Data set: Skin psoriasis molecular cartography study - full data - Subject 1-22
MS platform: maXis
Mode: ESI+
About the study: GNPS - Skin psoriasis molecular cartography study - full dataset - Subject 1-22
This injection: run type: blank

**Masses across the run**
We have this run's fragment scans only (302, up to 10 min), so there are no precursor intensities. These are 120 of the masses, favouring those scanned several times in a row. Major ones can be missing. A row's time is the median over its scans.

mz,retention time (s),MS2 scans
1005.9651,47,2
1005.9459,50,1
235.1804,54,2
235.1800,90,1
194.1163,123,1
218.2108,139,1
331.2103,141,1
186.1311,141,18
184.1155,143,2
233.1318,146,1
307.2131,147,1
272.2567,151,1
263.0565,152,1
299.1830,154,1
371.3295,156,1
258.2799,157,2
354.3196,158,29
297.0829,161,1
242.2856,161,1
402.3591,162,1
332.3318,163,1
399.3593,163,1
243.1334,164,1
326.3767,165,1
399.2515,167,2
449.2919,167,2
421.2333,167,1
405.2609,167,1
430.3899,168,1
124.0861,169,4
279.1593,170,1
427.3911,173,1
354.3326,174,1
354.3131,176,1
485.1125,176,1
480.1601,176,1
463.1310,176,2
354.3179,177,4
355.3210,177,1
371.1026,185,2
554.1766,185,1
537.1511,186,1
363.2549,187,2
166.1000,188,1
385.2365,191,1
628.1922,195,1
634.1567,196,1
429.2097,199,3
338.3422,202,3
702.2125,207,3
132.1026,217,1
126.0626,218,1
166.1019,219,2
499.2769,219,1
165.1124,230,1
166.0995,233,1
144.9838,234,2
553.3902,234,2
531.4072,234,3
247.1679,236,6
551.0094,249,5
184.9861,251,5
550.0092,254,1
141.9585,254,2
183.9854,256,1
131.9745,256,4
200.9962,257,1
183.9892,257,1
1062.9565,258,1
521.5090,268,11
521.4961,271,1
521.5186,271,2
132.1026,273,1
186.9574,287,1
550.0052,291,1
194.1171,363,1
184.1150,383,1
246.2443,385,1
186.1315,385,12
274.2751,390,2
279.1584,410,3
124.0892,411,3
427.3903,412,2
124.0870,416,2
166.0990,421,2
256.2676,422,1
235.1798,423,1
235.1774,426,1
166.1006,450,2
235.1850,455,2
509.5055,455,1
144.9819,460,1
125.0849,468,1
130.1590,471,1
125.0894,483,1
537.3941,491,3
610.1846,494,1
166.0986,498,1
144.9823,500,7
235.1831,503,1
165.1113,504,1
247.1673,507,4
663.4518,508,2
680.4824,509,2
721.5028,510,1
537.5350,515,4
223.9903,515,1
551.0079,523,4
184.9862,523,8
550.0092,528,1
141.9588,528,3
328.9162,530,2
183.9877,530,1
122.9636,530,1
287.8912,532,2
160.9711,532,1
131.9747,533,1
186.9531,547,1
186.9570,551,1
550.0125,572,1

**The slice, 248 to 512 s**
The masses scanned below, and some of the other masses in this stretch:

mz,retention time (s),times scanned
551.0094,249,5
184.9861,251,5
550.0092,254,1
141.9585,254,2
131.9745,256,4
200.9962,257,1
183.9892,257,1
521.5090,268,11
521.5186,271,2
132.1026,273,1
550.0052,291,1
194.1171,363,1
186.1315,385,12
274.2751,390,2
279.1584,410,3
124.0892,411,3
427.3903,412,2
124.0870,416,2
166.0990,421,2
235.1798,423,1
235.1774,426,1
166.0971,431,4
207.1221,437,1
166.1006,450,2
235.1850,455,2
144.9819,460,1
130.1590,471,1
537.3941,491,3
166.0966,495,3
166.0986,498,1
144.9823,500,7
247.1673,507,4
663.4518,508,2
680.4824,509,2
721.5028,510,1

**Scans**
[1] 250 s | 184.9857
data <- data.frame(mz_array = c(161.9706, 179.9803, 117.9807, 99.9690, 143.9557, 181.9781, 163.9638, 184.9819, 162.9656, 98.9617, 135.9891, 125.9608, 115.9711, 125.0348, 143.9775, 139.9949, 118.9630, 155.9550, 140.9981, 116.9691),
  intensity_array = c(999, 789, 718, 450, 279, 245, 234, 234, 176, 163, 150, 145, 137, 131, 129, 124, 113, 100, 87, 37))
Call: Likely inorganic or metal-containing ion.

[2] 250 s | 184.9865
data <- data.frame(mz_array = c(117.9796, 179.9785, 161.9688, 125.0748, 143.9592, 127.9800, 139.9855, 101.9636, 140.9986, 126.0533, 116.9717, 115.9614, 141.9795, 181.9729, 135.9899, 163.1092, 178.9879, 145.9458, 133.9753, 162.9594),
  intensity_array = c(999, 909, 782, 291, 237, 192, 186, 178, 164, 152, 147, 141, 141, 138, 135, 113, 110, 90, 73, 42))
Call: Likely inorganic or metal-containing ion.

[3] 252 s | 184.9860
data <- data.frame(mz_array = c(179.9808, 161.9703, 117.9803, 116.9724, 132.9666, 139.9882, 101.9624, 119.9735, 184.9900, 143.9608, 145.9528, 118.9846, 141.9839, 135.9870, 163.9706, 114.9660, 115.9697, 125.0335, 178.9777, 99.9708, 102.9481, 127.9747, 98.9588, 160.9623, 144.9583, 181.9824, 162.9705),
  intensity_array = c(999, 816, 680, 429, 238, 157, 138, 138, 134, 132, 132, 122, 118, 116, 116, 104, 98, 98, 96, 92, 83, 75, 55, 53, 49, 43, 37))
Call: Likely inorganic or metal-containing ion.

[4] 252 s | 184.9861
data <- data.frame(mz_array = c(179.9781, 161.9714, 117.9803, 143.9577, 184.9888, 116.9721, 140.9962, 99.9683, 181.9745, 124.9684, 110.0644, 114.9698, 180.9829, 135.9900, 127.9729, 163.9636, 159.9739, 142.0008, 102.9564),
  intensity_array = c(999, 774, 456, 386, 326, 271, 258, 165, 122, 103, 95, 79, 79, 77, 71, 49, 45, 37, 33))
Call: Likely inorganic or metal-containing ion.

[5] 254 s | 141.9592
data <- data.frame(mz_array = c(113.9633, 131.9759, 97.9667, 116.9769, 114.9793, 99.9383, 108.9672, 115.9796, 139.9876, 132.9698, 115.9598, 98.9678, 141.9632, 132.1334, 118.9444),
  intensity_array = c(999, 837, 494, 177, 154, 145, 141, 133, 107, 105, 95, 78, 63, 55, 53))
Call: Likely inorganic or metal-containing ion.

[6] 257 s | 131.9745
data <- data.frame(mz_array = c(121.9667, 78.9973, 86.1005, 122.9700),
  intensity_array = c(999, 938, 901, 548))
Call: Likely inorganic or metal-containing ion. A better scan would help confirm this.

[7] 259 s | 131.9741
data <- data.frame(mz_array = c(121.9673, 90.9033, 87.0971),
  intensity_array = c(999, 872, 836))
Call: Likely inorganic or metal-containing ion. A better scan would help confirm this.

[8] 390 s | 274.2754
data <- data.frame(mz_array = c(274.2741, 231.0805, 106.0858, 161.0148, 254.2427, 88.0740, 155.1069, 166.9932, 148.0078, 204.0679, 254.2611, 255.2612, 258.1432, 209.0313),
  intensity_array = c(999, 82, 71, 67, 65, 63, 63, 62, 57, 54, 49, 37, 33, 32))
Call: Tentative composition C16H36NO2+.

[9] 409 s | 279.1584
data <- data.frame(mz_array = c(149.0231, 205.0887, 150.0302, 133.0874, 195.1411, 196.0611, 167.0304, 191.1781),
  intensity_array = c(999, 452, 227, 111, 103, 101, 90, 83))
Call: C16H23O4+; most likely C16H22O4 as [M+H]+. No structure assigned. Likely class: Benzene and substituted derivatives. A better scan would help confirm this.
Annotated peaks: 191.1781 C14H23+ (loss of C2O4); 150.0302 C8H6O3+•; 149.0231 C8H5O3+ (loss of C8H18O)

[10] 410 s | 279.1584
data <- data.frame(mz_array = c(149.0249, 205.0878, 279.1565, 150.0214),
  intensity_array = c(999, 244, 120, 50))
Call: The ion is C16H23O4+. A better scan would help confirm this. Much of the strong signal is not assigned to this ion.

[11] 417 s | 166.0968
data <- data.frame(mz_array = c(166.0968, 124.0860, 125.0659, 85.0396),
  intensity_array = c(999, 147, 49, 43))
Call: C8H12N3O+; most likely C8H11N3O as [M+H]+. No structure assigned. A better scan would help confirm this.
Annotated peaks: 166.0968 precursor; 124.0860 C6H10N3+ (loss of C2H2O); 85.0396 C3H5N2O+ (loss of C5H7N)

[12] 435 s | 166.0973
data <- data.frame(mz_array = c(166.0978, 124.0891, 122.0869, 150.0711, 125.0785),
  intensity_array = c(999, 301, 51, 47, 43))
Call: Tentative composition C8H12N3O+. A better scan would help confirm this.

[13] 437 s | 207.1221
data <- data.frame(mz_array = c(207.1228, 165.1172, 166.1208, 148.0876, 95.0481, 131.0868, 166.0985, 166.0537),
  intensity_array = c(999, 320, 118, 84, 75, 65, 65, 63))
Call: Tentative composition C10H15N4O+. A better scan would help confirm this.

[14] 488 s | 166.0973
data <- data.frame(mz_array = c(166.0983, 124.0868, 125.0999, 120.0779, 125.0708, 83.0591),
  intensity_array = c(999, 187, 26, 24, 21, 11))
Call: C8H12N3O+; most likely C8H11N3O as [M+H]+. No structure assigned.
Annotated peaks: 166.0983 precursor; 125.0708 C6H9N2O+ (loss of C2H3N); 124.0868 C6H10N3+ (loss of C2H2O); 83.0591 C4H7N2+ (loss of C4H5NO)

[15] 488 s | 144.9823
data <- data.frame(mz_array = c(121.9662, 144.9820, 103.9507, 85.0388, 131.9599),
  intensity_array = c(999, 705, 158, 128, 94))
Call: Tentative composition C5H2N2NaS+. A better scan would help confirm this. Much of the strong signal is not assigned to this ion.

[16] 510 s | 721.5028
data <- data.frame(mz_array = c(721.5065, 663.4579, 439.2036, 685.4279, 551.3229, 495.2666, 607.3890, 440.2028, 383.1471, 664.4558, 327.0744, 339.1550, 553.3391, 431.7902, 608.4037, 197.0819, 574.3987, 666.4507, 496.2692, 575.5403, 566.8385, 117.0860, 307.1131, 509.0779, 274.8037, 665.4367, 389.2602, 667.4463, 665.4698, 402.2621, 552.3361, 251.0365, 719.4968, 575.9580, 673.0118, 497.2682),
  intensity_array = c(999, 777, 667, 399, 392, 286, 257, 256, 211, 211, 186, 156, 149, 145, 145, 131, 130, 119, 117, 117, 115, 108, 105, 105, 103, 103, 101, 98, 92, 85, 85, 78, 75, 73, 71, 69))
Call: Tentative composition C44H70N2O4P+. This ion alone may not settle the call.
Annotated peaks: 721.5065 precursor; 666.4507 C40H63N2O4P+•; 665.4698 C42H66O4P+ (loss of C2H4N2); 663.4579 C42H64O4P+ (loss of C2H6N2); 607.3890 C38H56O4P+ (loss of C6H14N2); 575.5403 C41H69N+•; 574.3987 C34H57NO4P+ (loss of C10H13N); 552.3361 C34H49O4P+•; 495.2666 C30H40O4P+; 439.2036 C26H32O4P+; 307.1131 C23H15O+

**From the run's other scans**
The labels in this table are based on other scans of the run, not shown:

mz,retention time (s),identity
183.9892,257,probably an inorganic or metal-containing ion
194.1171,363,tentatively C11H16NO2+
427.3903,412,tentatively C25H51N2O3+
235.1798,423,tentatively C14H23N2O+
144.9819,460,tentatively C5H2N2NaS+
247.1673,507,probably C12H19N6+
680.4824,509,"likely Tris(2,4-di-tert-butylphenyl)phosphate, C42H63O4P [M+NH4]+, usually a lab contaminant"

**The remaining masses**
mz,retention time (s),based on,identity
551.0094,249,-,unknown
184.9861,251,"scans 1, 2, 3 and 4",probably an inorganic or metal-containing ion
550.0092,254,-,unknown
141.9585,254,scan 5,probably an inorganic or metal-containing ion
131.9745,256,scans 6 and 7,probably an inorganic or metal-containing ion
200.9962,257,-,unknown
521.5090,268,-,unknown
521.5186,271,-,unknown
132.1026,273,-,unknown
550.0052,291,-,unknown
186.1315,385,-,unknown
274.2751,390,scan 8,tentatively C16H36NO2+
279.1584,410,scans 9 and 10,probably C16H22O4 [M+H]+
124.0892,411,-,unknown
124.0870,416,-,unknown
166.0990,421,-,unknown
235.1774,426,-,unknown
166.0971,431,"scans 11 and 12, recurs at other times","probably C8H11N3O [M+H]+ (perhaps background, or a peak's tail)"
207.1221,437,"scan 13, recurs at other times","tentatively C10H15N4O+ (perhaps background, or a peak's tail)"
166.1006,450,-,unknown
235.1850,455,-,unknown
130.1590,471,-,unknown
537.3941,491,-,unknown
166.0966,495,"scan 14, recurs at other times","probably C8H11N3O [M+H]+ (perhaps background, or a peak's tail)"
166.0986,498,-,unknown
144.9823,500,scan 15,tentatively C5H2N2NaS+ (the spectrum may be mixed)
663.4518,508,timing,"probably [M+H]+ of the molecule that gives 680.4824 (likely Tris(2,4-di-tert-butylphenyl)phosphate), usually a lab contaminant"
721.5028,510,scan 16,tentatively C44H70N2O4P+

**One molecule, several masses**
- At 509 s, 2 masses probably come from one molecule, likely Tris(2,4-di-tert-butylphenyl)phosphate (C42H63O4P), usually a lab contaminant: 680.4824 [M+NH4]+ and 663.4518 [M+H]+.